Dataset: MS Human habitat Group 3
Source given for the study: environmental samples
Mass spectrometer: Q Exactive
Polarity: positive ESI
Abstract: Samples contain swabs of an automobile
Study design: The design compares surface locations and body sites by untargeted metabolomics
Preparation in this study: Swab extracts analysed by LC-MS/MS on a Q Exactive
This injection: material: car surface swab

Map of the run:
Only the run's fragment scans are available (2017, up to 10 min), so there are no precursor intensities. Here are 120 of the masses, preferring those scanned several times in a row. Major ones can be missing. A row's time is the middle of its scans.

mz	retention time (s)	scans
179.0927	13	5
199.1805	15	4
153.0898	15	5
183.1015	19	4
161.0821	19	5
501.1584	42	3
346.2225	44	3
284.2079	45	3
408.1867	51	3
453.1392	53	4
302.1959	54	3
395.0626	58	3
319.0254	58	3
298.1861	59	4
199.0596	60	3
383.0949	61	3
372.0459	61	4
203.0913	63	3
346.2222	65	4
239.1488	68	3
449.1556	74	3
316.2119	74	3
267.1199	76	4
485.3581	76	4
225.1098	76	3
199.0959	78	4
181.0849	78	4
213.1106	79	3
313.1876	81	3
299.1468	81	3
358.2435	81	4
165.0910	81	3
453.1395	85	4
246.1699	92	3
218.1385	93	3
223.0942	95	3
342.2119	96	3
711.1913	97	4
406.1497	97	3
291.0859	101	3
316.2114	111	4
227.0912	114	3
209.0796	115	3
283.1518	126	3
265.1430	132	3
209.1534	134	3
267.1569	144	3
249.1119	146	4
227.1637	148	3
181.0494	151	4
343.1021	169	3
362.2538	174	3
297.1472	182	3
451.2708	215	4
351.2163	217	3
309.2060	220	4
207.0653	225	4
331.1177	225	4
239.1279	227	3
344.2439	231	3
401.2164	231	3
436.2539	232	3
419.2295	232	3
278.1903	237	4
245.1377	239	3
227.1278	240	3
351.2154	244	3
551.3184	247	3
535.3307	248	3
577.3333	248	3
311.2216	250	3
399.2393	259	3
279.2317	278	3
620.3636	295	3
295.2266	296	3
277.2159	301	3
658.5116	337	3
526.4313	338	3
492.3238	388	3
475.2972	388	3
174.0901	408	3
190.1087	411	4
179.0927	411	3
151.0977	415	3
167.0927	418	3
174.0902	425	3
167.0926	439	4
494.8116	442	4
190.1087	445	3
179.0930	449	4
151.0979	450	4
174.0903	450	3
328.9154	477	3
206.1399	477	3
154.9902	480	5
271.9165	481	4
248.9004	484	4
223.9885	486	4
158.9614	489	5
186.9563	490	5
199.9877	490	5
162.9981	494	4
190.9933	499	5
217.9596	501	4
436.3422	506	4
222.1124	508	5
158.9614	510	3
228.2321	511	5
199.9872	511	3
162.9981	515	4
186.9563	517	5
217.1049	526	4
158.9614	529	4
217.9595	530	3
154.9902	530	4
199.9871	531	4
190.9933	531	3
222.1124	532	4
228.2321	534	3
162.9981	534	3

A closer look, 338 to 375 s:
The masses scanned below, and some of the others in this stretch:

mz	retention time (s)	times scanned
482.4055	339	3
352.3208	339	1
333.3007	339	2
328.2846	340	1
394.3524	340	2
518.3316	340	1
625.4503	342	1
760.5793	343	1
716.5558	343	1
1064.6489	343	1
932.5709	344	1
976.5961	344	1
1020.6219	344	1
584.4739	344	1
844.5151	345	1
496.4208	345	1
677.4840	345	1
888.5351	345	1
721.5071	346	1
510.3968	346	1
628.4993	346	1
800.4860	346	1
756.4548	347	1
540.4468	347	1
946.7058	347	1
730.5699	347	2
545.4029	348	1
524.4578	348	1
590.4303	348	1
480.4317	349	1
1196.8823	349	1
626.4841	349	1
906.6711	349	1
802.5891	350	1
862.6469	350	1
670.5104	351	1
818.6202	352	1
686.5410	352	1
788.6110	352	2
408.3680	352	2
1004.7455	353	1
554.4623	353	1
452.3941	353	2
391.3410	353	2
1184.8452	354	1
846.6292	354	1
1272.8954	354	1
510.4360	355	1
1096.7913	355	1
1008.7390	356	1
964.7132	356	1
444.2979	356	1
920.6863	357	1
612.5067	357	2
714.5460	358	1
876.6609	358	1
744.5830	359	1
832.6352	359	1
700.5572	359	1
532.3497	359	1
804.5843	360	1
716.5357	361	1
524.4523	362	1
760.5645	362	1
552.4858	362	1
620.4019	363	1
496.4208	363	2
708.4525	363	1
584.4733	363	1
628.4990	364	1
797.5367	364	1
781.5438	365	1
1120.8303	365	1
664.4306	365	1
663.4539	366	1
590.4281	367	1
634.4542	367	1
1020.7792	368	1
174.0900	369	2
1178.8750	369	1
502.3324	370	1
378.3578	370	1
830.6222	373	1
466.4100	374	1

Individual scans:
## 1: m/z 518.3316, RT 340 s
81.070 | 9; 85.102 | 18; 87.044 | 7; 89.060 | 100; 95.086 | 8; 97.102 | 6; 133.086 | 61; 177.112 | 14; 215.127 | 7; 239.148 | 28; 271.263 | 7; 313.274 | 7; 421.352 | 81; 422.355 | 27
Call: By mass alone: 97.102 C7H13+, 95.086 C7H11+, 89.060 C4H9O2+, 87.044 C4H7O2+, 85.102 C6H13+, 81.070 C6H9+. Commonly read as 89.060 (polyethylene glycol unit), though other structures fit. Formula: undetermined. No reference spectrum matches.

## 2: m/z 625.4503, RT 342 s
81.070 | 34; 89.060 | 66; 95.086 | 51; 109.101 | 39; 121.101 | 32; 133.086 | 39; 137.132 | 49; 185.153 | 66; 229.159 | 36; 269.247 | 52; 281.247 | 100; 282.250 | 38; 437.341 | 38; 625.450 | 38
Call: By mass alone: 137.132 C10H17+, 121.101 C9H13+, 109.101 C8H13+, 95.086 C7H11+, 89.060 C4H9O2+, 81.070 C6H9+. Commonly read as 89.060 (polyethylene glycol unit), though other structures fit. Ranked ion formulas (unconfirmed): C33H61N4O7+, score 0.12. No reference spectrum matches.

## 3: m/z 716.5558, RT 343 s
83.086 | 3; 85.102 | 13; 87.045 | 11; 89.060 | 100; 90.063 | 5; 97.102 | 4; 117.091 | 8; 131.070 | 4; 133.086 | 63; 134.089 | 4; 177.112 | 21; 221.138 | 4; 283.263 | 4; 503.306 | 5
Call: Ion C36H78NO12+, likely [M+NH4]+ of C36H74O12; structure open. Estimated probability 0.75. Class: Organooxygen compounds.
Ranked candidates for C36H74O12 [M+NH4]+:
- CCCCCCCCCCCCCCOCCOCCOCCOCCOCCOCCOCCOCCOCCOCCOCCO, p=0.46
- something else, p=0.54
Peak formulas, by exact mass:
- m/z 85.102 C6H13+
- m/z 87.045 C4H7O2+
- m/z 89.060 C4H9O2+
- m/z 117.091 C6H13O2+
- m/z 177.112 C8H17O4+
- m/z 221.138 C10H21O5+
- m/z 283.263 C18H35O2+
- m/z 503.306 C22H47O12+

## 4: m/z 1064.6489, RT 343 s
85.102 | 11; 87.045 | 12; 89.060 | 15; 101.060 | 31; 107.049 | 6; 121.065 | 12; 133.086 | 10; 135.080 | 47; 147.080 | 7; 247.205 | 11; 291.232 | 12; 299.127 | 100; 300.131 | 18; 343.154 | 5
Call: By mass alone: 121.065 C8H9O+, 107.049 C7H7O+, 101.060 C5H9O2+, 89.060 C4H9O2+, 87.045 C4H7O2+, 85.102 C6H13+. Formula: undetermined. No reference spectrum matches.

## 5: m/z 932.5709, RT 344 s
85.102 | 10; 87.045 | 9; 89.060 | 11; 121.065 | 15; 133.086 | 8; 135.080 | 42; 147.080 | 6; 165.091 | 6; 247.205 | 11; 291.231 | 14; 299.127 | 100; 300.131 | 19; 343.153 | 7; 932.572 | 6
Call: By mass alone: 89.060 C4H9O2+, 87.045 C4H7O2+, 85.102 C6H13+. Formula: undetermined. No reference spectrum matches.

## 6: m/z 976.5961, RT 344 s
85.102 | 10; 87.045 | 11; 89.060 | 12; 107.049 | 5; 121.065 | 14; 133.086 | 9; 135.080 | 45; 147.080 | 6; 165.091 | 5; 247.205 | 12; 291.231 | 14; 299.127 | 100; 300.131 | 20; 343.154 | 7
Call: By mass alone: 89.060 C4H9O2+, 87.045 C4H7O2+, 85.102 C6H13+. Formula: undetermined. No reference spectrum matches.

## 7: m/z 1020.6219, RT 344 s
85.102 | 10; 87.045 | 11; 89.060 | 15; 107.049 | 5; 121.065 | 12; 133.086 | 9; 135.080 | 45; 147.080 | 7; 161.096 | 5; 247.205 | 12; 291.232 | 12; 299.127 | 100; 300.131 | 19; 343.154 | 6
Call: By mass alone: 89.060 C4H9O2+, 87.045 C4H7O2+, 85.102 C6H13+. Commonly read as 89.060 (polyethylene glycol unit), though other structures fit. Formula: undetermined. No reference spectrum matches.

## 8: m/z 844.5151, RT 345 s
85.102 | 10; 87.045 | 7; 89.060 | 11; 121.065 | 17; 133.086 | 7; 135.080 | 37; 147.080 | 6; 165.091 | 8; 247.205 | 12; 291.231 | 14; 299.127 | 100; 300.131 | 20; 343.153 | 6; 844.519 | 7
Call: By mass alone: 89.060 C4H9O2+, 87.045 C4H7O2+, 85.102 C6H13+. Formula: undetermined. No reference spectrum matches.

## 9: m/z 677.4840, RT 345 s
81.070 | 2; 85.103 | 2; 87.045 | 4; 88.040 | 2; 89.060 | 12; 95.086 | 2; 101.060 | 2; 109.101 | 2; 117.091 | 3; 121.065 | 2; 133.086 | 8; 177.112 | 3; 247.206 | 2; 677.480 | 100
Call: By mass alone: 117.091 C6H13O2+, 109.101 C8H13+, 101.060 C5H9O2+, 95.086 C7H11+, 89.060 C4H9O2+, 88.040 C3H6NO2+, 81.070 C6H9+. Commonly read as 89.060 (polyethylene glycol unit), though other structures fit. Formula: undetermined. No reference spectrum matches.

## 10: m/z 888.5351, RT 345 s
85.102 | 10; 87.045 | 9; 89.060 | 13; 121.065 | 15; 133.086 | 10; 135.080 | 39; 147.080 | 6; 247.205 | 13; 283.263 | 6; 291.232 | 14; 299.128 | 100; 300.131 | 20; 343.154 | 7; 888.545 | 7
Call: By mass alone: 121.065 C8H9O+, 89.060 C4H9O2+, 87.045 C4H7O2+, 85.102 C6H13+. Formula: undetermined. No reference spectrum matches.

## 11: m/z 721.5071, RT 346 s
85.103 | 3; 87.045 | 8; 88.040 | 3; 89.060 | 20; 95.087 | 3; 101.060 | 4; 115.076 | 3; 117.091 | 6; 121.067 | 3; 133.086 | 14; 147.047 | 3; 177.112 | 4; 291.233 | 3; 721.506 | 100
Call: Tentatively CCCCCCCCCCCCCCOCCOCCOCCOCCOCCOCCOCCOCCOCCOCCOCCO or a related isomer (C36H74O12, [M+Na]+). This ion alone may not settle the call. Estimated probability 0.51.
Peak formulas, by exact mass:
- m/z 87.045 C4H7O2+
- m/z 89.060 C4H9O2+
- m/z 101.060 C5H9O2+
- m/z 115.076 C6H11O2+
- m/z 117.091 C6H13O2+
- m/z 177.112 C8H17O4+
- m/z 291.233 C19H31O2+
- m/z 721.506 precursor

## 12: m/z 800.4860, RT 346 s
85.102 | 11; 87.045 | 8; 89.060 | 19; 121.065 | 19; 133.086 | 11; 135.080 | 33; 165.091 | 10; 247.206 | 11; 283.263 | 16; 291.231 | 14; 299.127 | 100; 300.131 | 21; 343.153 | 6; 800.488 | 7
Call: By mass alone: 121.065 C8H9O+, 89.060 C4H9O2+, 87.045 C4H7O2+, 85.102 C6H13+. Commonly read as 89.060 (polyethylene glycol unit), though other structures fit. Formula: undetermined. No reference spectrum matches.

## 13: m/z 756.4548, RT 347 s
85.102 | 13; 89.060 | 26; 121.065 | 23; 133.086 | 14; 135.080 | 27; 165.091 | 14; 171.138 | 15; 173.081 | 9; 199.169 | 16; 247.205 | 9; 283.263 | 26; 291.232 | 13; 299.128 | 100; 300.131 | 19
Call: By mass alone: 121.065 C8H9O+, 89.060 C4H9O2+, 85.102 C6H13+. Commonly read as 89.060 (polyethylene glycol unit), though other structures fit. Ranked ion formulas (unconfirmed): C39H66NO13+, score 0.16. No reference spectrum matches.

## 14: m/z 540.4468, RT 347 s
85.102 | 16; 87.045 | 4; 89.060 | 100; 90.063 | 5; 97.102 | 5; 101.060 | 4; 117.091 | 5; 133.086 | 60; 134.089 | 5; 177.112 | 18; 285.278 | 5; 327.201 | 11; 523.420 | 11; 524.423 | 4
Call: Tentatively CCCCCCCCCCCCCCOCCOCCOCCOCCOCCOCCOCCO or a related isomer (C28H58O8, [M+NH4]+). Estimated probability 0.53. Class: Organooxygen compounds.
Peak formulas, by exact mass:
- m/z 85.102 C6H13+
- m/z 87.045 C4H7O2+
- m/z 97.102 C7H13+
- m/z 101.060 C5H9O2+
- m/z 117.091 C6H13O2+
- m/z 285.278 C18H37O2+
- m/z 327.201 C14H31O8+
- m/z 523.420 C28H59O8+ (loss of NH3)

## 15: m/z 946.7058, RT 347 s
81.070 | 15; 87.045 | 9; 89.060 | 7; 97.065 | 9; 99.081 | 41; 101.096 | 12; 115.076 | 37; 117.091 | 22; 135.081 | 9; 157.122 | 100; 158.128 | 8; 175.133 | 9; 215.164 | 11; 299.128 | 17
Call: Best ion formula, uncertain: C48H100NO16+. Estimated probability 0.57.
Ranked candidates for C48H96O16 [M+NH4]+:
- C=CCOCC(C)OCC(C)OCC(C)OCC(C)OCC(C)OCC(C)OCC(C)OCC(C)OCC(C)OCC(C)OCC(C)OCC(C)OCC(C)OCC(C)OCC(C)O (in silico), p=0.10
- C=CCOC(C)COC(C)COC(C)COC(C)COC(C)COC(C)COC(C)COC(C)COC(C)COC(C)COC(C)COC(C)COC(C)COC(C)COC(C)CO (in silico), p=0.04
- something else, p=0.86
Peak formulas, by exact mass:
- m/z 81.070 C6H9+
- m/z 87.045 C4H7O2+
- m/z 89.060 C4H9O2+
- m/z 97.065 C6H9O+
- m/z 99.081 C6H11O+
- m/z 101.096 C6H13O+
- m/z 115.076 C6H11O2+
- m/z 117.091 C6H13O2+
- m/z 157.122 C9H17O2+
- m/z 175.133 C9H19O3+
- m/z 215.164 C12H23O3+
- m/z 299.128 C18H19O4+

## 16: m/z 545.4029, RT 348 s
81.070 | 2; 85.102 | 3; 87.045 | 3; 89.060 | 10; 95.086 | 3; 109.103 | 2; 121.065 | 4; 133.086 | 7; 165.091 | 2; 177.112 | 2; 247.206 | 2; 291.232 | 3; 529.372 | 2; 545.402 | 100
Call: Appears at about the same time as scan 14, and the two masses fit one molecule, C28H58O8, as [M+NH4]+ there and [M+Na]+ here. The ion is then C28H58NaO8+.
Peak formulas, by exact mass:
- m/z 81.070 C6H9+
- m/z 85.102 C6H13+
- m/z 87.045 C4H7O2+
- m/z 95.086 C7H11+
- m/z 121.065 C8H9O+
- m/z 165.091 C10H13O2+
- m/z 247.206 C17H27O+
- m/z 291.232 C19H31O2+
- m/z 529.372 C27H54NaO8+ (loss of CH4)
- m/z 545.402 precursor

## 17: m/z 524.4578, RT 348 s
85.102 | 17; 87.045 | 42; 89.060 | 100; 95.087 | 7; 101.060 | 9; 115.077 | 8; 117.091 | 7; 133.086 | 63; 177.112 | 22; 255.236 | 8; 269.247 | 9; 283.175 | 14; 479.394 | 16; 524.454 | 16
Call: By mass alone: 117.091 C6H13O2+, 101.060 C5H9O2+, 89.060 C4H9O2+, 87.045 C4H7O2+, 85.102 C6H13+. Commonly read as 89.060 (polyethylene glycol unit), though other structures fit. Formula: undetermined. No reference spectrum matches.

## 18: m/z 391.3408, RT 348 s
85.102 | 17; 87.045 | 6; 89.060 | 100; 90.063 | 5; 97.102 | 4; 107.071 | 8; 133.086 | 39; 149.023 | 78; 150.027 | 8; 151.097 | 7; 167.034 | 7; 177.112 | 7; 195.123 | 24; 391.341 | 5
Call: [M+H]+ of C22H46O5; probably 2-[2-[2-(2-tetradecoxyethoxy)ethoxy]ethoxy]ethanol, CCCCCCCCCCCCCCOCCOCCOCCOCCO or a near isomer. Estimated probability 0.70.
Peak formulas, by exact mass:
- m/z 85.102 C6H13+
- m/z 87.045 C4H7O2+
- m/z 107.071 C4H11O3+
- m/z 151.097 C6H15O4+
- m/z 195.123 C8H19O5+ (loss of C14H28)
- m/z 391.341 precursor

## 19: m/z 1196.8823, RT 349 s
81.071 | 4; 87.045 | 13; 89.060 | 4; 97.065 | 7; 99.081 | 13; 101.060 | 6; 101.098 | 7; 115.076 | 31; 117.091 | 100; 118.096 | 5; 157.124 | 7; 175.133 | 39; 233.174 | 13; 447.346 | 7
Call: [M+NH4]+ of C60H122O21; best candidate, uncertain: CC(O)COC(C)COC(C)COC(C)COC(C)COC(C)COC(C)COC(C)COC(C)COC(C)COC(C)COC(C)COC(C)COC(C)COC(C)COC(C)COC(C)COC(C)COC(C)COC(C)CO. Estimated probability 0.66.
Ranked candidates for C60H122O21 [M+NH4]+:
- CC(O)COC(C)COC(C)COC(C)COC(C)COC(C)COC(C)COC(C)COC(C)COC(C)COC(C)COC(C)COC(C)COC(C)COC(C)COC(C)COC(C)COC(C)COC(C)COC(C)CO, p=0.66
- something else, p=0.34
Peak formulas, by exact mass:
- m/z 87.045 C4H7O2+
- m/z 89.060 C4H9O2+
- m/z 97.065 C6H9O+
- m/z 99.081 C6H11O+
- m/z 101.060 C5H9O2+
- m/z 115.076 C6H11O2+
- m/z 117.091 C6H13O2+
- m/z 175.133 C9H19O3+
- m/z 233.174 C12H25O4+
- m/z 447.346 C28H47O4+

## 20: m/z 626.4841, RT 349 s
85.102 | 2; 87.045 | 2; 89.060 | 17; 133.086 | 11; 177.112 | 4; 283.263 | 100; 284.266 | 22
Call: [M+NH4]+ of C32H64O10; probably CCCCCCCCCCCCCCCC(=O)OCCOCCOCCOCCOCCOCCOCCOCCO or a near isomer. Estimated probability 0.79.
Peak formulas, by exact mass:
- m/z 89.060 C4H9O2+
- m/z 283.263 C18H35O2+

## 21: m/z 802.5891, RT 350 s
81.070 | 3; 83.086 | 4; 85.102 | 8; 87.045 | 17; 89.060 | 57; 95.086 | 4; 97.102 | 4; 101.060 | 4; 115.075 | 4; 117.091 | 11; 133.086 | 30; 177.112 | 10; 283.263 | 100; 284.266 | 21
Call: Ion C40H84NO14+, likely [M+NH4]+ of C40H80O14; structure open. This scan alone may not settle the call. Estimated probability 0.77.
Ranked candidates for C40H80O14 [M+NH4]+:
- CCCCCCCCCCCCCCCCOCCOCCOCCOCCOCCOCCOCCOCCOCCOCCOCCOCC(=O)O, p=0.42
- something else, p=0.58
Peak formulas, by exact mass:
- m/z 83.086 C6H11+
- m/z 85.102 C6H13+
- m/z 87.045 C4H7O2+
- m/z 89.060 C4H9O2+
- m/z 97.102 C7H13+
- m/z 101.060 C5H9O2+
- m/z 117.091 C6H13O2+
- m/z 177.112 C8H17O4+
- m/z 283.263 C18H35O2+

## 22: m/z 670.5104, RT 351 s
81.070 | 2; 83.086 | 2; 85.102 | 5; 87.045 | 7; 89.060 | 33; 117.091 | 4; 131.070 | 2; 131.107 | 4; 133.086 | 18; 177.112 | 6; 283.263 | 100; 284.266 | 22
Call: [M+NH4]+ of C34H68O11; probably CCCCCCCCCCCCCCCC(=O)OCCOCCOCCOCCOCCOCCOCCOCCOCCO or a near isomer. Estimated probability 0.73.
Peak formulas, by exact mass:
- m/z 85.102 C6H13+
- m/z 87.045 C4H7O2+
- m/z 89.060 C4H9O2+
- m/z 131.107 C7H15O2+
- m/z 177.112 C8H17O4+
- m/z 283.263 C18H35O2+

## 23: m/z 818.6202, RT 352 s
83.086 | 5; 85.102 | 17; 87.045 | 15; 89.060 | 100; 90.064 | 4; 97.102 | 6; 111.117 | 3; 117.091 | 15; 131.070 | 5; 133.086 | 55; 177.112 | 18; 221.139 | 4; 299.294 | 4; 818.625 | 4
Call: Ion C41H88NO14+, likely [M+NH4]+ of C41H84O14; structure open. Estimated probability 0.83.
Ranked candidates for C41H84O14 [M+NH4]+:
- CCCCCCCCCCCCCCCOCCOCCOCCOCCOCCOCCOCCOCCOCCOCCOCCOCCOCCO, p=0.50
- something else, p=0.50
Peak formulas, by exact mass:
- m/z 83.086 C6H11+
- m/z 85.102 C6H13+
- m/z 87.045 C4H7O2+
- m/z 89.060 C4H9O2+
- m/z 97.102 C7H13+
- m/z 117.091 C6H13O2+
- m/z 131.070 C6H11O3+
- m/z 177.112 C8H17O4+
- m/z 299.294 C19H39O2+
- m/z 818.625 precursor

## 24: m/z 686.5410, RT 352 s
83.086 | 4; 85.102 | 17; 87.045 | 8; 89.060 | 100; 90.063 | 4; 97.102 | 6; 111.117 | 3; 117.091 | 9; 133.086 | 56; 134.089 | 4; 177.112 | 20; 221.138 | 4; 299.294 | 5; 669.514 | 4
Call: Tentatively CCCCCCCCCCCCCCCOCCOCCOCCOCCOCCOCCOCCOCCOCCOCCO or a related isomer (C35H72O11, [M+NH4]+). Estimated probability 0.52.
Peak formulas, by exact mass:
- m/z 83.086 C6H11+
- m/z 85.102 C6H13+
- m/z 87.045 C4H7O2+
- m/z 89.060 C4H9O2+
- m/z 97.102 C7H13+
- m/z 117.091 C6H13O2+
- m/z 177.112 C8H17O4+
- m/z 221.138 C10H21O5+
- m/z 299.294 C19H39O2+
- m/z 669.514 C35H73O11+ (loss of NH3)

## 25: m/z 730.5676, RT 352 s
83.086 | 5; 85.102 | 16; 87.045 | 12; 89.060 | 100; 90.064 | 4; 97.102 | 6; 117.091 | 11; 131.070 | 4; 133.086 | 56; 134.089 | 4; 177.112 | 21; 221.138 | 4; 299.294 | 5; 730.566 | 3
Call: Tentatively CCCCCCCCCCCCCCCOCCOCCOCCOCCOCCOCCOCCOCCOCCOCCOCCO or a related isomer (C37H76O12, [M+NH4]+). Estimated probability 0.52.
Ranked candidates for C37H76O12 [M+NH4]+:
- CCCCCCCCCCCCCCCOCCOCCOCCOCCOCCOCCOCCOCCOCCOCCOCCO, p=0.41
- something else, p=0.59
Peak formulas, by exact mass:
- m/z 83.086 C6H11+
- m/z 85.102 C6H13+
- m/z 87.045 C4H7O2+
- m/z 89.060 C4H9O2+
- m/z 97.102 C7H13+
- m/z 117.091 C6H13O2+
- m/z 177.112 C8H17O4+
- m/z 221.138 C10H21O5+
- m/z 299.294 C19H39O2+
- m/z 730.566 precursor

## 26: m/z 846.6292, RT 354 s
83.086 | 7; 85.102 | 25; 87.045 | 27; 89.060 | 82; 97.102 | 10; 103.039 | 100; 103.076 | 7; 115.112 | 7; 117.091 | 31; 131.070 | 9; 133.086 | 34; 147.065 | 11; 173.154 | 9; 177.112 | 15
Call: By mass alone: 117.091 C6H13O2+, 103.076 C5H11O2+, 103.039 C4H7O3+, 97.102 C7H13+, 89.060 C4H9O2+, 87.045 C4H7O2+, 85.102 C6H13+, 83.086 C6H11+. Commonly read as 89.060 (polyethylene glycol unit), though other structures fit. Formula: undetermined. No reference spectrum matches.

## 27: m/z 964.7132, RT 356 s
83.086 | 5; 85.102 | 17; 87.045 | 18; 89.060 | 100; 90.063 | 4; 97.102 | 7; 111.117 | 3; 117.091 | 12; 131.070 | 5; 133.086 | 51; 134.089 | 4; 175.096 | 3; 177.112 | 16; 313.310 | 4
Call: Ion C48H102NO17+, likely [M+NH4]+ of C48H98O17; structure open. Estimated probability 0.96.
Peak formulas, by exact mass:
- m/z 83.086 C6H11+
- m/z 85.102 C6H13+
- m/z 87.045 C4H7O2+
- m/z 89.060 C4H9O2+
- m/z 97.102 C7H13+
- m/z 117.091 C6H13O2+
- m/z 131.070 C6H11O3+
- m/z 177.112 C8H17O4+

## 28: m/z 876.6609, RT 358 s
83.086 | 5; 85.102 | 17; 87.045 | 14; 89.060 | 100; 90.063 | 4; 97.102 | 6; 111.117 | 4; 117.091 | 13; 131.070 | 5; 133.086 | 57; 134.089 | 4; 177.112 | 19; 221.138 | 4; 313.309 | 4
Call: Ion C44H94NO15+, likely [M+NH4]+ of C44H90O15; structure open. Estimated probability 0.96. Class: Organooxygen compounds.
Ranked candidates for C44H90O15 [M+NH4]+:
- CCCCCCCCCCCCCCCCOCCOCCOCCOCCOCCOCCOCCOCCOCCOCCOCCOCCOCCOCCO, p=0.43
- something else, p=0.57
Peak formulas, by exact mass:
- m/z 83.086 C6H11+
- m/z 85.102 C6H13+
- m/z 87.045 C4H7O2+
- m/z 89.060 C4H9O2+
- m/z 97.102 C7H13+
- m/z 117.091 C6H13O2+
- m/z 131.070 C6H11O3+
- m/z 177.112 C8H17O4+
- m/z 221.138 C10H21O5+

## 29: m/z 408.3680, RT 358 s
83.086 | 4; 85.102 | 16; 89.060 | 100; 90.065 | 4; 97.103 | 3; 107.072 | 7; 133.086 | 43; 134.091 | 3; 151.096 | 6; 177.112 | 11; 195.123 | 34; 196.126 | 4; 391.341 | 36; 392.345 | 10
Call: Comes out with scan 18, and the two masses fit one molecule, C22H46O5, as [M+H]+ there and [M+NH4]+ here. Tentatively 2-[2-[2-(2-tetradecoxyethoxy)ethoxy]ethoxy]ethanol, CCCCCCCCCCCCCCOCCOCCOCCOCCO or a related isomer (C22H46O5, [M+NH4]+). Estimated probability 0.69. Class: Organooxygen compounds.
Peak formulas, by exact mass:
- m/z 85.102 C6H13+
- m/z 151.096 C6H15O4+
- m/z 195.123 C8H19O5+
- m/z 391.341 C22H47O5+ (loss of NH3)

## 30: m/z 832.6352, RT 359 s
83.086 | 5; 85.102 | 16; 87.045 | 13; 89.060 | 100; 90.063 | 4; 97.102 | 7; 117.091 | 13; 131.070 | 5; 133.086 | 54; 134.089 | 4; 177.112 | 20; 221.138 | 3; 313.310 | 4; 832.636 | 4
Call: Ion C42H90NO14+, likely [M+NH4]+ of C42H86O14; structure open. Estimated probability 0.96.
Peak formulas, by exact mass:
- m/z 83.086 C6H11+
- m/z 85.102 C6H13+
- m/z 87.045 C4H7O2+
- m/z 89.060 C4H9O2+
- m/z 97.102 C7H13+
- m/z 117.091 C6H13O2+
- m/z 131.070 C6H11O3+
- m/z 177.112 C8H17O4+
- m/z 313.310 C20H41O2+
- m/z 832.636 precursor

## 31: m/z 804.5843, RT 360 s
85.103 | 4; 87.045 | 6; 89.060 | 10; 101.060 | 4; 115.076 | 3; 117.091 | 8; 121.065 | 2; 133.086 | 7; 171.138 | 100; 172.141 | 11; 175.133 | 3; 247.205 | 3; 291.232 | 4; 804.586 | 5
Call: By mass alone: 117.091 C6H13O2+, 89.060 C4H9O2+, 87.045 C4H7O2+. Formula: undetermined. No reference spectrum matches.

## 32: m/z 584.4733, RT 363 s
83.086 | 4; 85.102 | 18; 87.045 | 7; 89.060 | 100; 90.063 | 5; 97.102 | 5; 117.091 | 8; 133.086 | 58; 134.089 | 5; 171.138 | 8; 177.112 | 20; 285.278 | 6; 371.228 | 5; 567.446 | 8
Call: Composition C30H66NO9+; not identified further. Estimated probability 1.00.
Peak formulas, by exact mass:
- m/z 83.086 C6H11+
- m/z 85.102 C6H13+
- m/z 87.045 C4H7O2+
- m/z 89.060 C4H9O2+
- m/z 97.102 C7H13+
- m/z 117.091 C6H13O2+
- m/z 171.138 C10H19O2+
- m/z 177.112 C8H17O4+
- m/z 285.278 C18H37O2+
- m/z 371.228 C16H35O9+
- m/z 567.446 C30H63O9+ (loss of NH3)

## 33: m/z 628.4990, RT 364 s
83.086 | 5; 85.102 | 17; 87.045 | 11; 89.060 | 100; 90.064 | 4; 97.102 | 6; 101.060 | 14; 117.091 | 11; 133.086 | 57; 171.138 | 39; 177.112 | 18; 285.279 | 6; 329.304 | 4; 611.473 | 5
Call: Composition C32H70NO10+; not identified further. Estimated probability 0.99. Class: Organooxygen compounds.
Peak formulas, by exact mass:
- m/z 83.086 C6H11+
- m/z 85.102 C6H13+
- m/z 87.045 C4H7O2+
- m/z 89.060 C4H9O2+
- m/z 97.102 C7H13+
- m/z 101.060 C5H9O2+
- m/z 117.091 C6H13O2+
- m/z 171.138 C10H19O2+
- m/z 177.112 C8H17O4+
- m/z 285.279 C18H37O2+
- m/z 611.473 C32H67O10+ (loss of NH3)

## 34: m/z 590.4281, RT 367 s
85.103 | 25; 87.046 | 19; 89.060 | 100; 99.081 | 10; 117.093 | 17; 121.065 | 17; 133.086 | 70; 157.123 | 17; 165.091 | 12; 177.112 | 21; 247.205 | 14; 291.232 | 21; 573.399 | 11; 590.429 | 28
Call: Composition C31H60NO9+; not identified further. Estimated probability 1.00.
Peak formulas, by exact mass:
- m/z 99.081 C6H11O+
- m/z 121.065 C8H9O+
- m/z 157.123 C9H17O2+
- m/z 165.091 C10H13O2+
- m/z 247.205 C17H27O+
- m/z 291.232 C19H31O2+
- m/z 573.399 C31H57O9+ (loss of NH3)
- m/z 590.429 precursor

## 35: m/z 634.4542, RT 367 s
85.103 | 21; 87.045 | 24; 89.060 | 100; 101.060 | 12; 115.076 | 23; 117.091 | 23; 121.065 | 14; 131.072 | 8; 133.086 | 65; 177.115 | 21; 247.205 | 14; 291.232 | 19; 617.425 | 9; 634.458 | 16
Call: Composition C33H64NO10+; not identified further. Estimated probability 1.00. Class: Phenol ethers.
Peak formulas, by exact mass:
- m/z 87.045 C4H7O2+
- m/z 89.060 C4H9O2+
- m/z 101.060 C5H9O2+
- m/z 115.076 C6H11O2+
- m/z 117.091 C6H13O2+
- m/z 121.065 C8H9O+
- m/z 177.115 C11H15NO+•
- m/z 247.205 C17H27O+
- m/z 291.232 C19H31O2+
- m/z 617.425 C33H61O10+ (loss of NH3)
- m/z 634.458 precursor

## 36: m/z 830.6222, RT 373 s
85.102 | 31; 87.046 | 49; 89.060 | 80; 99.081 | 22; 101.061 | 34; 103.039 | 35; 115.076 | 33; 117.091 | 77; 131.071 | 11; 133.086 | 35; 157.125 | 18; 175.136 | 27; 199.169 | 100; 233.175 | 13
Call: Composition C42H88NO14+; not identified further. Estimated probability 0.94.
Peak formulas, by exact mass:
- m/z 85.102 C6H13+
- m/z 89.060 C4H9O2+
- m/z 99.081 C6H11O+
- m/z 103.039 C4H7O3+
- m/z 115.076 C6H11O2+
- m/z 117.091 C6H13O2+
- m/z 131.071 C6H11O3+
- m/z 175.136 C12H17N+•
- m/z 199.169 C12H23O2+
- m/z 233.175 C12H25O4+

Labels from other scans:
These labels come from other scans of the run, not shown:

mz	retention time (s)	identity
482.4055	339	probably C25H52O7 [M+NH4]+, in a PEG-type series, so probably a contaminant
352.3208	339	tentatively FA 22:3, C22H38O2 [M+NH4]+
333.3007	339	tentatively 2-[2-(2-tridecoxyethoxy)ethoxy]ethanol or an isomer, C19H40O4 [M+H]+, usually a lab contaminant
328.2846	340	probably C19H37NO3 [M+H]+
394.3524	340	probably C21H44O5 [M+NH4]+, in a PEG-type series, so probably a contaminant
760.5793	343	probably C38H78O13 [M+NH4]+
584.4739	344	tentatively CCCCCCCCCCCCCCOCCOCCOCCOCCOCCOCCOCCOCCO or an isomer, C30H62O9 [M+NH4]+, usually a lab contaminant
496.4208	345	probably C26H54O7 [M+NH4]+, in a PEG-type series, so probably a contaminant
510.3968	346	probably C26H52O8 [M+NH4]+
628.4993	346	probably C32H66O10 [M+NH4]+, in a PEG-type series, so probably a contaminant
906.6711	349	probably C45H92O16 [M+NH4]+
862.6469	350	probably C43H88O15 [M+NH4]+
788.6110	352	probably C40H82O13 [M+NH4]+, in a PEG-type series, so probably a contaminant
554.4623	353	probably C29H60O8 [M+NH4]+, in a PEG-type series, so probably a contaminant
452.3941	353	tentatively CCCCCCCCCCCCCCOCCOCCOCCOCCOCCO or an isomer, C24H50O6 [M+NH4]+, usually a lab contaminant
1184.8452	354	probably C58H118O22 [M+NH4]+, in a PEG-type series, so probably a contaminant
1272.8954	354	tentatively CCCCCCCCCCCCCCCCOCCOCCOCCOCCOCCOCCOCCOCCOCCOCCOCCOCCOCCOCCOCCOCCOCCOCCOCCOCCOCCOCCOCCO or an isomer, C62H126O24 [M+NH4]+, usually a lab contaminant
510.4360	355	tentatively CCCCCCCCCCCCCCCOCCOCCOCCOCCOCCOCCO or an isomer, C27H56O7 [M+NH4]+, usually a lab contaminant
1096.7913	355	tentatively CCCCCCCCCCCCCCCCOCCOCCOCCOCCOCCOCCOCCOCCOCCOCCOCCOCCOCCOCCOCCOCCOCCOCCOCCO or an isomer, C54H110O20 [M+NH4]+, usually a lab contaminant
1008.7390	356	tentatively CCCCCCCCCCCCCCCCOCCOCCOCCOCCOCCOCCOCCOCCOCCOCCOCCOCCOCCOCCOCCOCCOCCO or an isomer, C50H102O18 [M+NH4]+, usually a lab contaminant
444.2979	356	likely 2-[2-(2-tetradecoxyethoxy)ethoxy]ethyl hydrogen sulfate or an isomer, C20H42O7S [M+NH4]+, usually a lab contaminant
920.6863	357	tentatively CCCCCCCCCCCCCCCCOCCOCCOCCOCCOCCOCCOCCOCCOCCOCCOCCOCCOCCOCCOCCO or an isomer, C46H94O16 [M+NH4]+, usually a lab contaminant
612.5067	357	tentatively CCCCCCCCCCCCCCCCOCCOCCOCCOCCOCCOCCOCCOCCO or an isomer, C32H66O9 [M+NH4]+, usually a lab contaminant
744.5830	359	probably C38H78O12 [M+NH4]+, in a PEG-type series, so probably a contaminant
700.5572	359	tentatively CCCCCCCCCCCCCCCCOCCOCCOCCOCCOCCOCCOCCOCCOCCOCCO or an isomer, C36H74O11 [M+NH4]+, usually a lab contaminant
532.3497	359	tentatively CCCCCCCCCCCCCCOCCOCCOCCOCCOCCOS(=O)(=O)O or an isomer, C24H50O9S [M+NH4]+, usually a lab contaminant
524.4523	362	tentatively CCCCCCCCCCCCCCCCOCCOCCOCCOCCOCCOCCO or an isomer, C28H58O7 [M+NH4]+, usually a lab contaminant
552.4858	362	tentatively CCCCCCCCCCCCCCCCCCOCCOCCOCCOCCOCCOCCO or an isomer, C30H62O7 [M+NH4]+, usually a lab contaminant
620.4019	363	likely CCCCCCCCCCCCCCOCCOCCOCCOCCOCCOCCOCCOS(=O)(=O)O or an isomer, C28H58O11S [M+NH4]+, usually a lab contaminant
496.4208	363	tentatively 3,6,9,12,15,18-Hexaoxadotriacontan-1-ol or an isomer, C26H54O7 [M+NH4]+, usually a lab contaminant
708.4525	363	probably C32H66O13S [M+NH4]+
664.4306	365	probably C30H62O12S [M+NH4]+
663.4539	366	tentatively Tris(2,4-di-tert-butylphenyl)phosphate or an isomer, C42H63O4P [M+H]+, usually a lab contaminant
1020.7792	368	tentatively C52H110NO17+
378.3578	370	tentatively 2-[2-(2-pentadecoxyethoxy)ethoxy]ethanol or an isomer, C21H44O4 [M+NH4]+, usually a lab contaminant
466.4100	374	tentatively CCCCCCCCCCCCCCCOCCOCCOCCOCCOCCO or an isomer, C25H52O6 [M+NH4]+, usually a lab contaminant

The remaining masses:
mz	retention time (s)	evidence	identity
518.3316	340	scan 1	no label
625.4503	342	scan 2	no label
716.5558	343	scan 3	probably C36H74O12 [M+NH4]+
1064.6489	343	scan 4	no label
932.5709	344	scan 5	no label
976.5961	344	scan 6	no label
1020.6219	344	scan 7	no label
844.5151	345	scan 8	no label
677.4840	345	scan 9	no label
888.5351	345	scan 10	no label
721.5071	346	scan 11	tentatively CCCCCCCCCCCCCCOCCOCCOCCOCCOCCOCCOCCOCCOCCOCCOCCO or an isomer, C36H74O12 [M+Na]+, usually a lab contaminant
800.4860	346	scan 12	no label
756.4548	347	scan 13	no label
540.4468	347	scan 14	tentatively CCCCCCCCCCCCCCOCCOCCOCCOCCOCCOCCOCCO or an isomer, C28H58O8 [M+NH4]+, usually a lab contaminant
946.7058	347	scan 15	tentatively C48H100NO16+
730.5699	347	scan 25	tentatively CCCCCCCCCCCCCCCOCCOCCOCCOCCOCCOCCOCCOCCOCCOCCOCCO or an isomer, C37H76O12 [M+NH4]+, usually a lab contaminant
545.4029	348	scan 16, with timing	probably [M+Na]+ of the molecule that gives 540.4468 (tentatively CCCCCCCCCCCCCCOCCOCCOCCOCCOCCOCCOCCO or an isomer), usually a lab contaminant
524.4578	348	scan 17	no label
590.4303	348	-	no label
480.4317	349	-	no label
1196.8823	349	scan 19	tentatively CC(O)COC(C)COC(C)COC(C)COC(C)COC(C)COC(C)COC(C)COC(C)COC(C)COC(C)COC(C)COC(C)COC(C)COC(C)COC(C)COC(C)COC(C)COC(C)COC(C)CO, C60H122O21 [M+NH4]+, usually a lab contaminant
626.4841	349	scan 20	likely CCCCCCCCCCCCCCCC(=O)OCCOCCOCCOCCOCCOCCOCCOCCO or an isomer, C32H64O10 [M+NH4]+, usually a lab contaminant
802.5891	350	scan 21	probably C40H80O14 [M+NH4]+
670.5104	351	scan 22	likely CCCCCCCCCCCCCCCC(=O)OCCOCCOCCOCCOCCOCCOCCOCCOCCO or an isomer, C34H68O11 [M+NH4]+, usually a lab contaminant
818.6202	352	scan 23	probably C41H84O14 [M+NH4]+
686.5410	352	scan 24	tentatively CCCCCCCCCCCCCCCOCCOCCOCCOCCOCCOCCOCCOCCOCCOCCO or an isomer, C35H72O11 [M+NH4]+, usually a lab contaminant
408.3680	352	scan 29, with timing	probably [M+NH4]+ of the molecule that gives 391.3410 (C22H46O5), usually a lab contaminant
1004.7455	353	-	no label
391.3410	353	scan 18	likely 2-[2-[2-(2-tetradecoxyethoxy)ethoxy]ethoxy]ethanol or an isomer, C22H46O5 [M+H]+, usually a lab contaminant
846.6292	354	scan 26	no label
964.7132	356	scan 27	probably C48H98O17 [M+NH4]+, in a PEG-type series, so probably a contaminant
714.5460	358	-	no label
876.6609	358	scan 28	probably C44H90O15 [M+NH4]+, in a PEG-type series, so probably a contaminant
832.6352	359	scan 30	probably C42H86O14 [M+NH4]+, in a PEG-type series, so probably a contaminant
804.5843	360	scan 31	no label
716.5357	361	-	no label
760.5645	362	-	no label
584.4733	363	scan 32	C30H66NO9+, in a PEG-type series, so probably a contaminant
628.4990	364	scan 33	C32H70NO10+, in a PEG-type series, so probably a contaminant
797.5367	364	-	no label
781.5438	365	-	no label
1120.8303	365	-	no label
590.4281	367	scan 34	C31H60NO9+
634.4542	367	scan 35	C33H64NO10+
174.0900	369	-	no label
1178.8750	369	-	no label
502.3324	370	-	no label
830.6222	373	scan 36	C42H88NO14+

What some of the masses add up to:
- At 347 s, 2 masses probably come from one molecule, tentatively CCCCCCCCCCCCCCOCCOCCOCCOCCOCCOCCOCCO or an isomer (C28H58O8), usually a lab contaminant: 540.4468 [M+NH4]+ and 545.4029 [M+Na]+.
- At 353 s, 2 masses probably come from one molecule, likely 2-[2-[2-(2-tetradecoxyethoxy)ethoxy]ethoxy]ethanol or an isomer (C22H46O5), usually a lab contaminant: 391.3410 [M+H]+ and 408.3680 [M+NH4]+.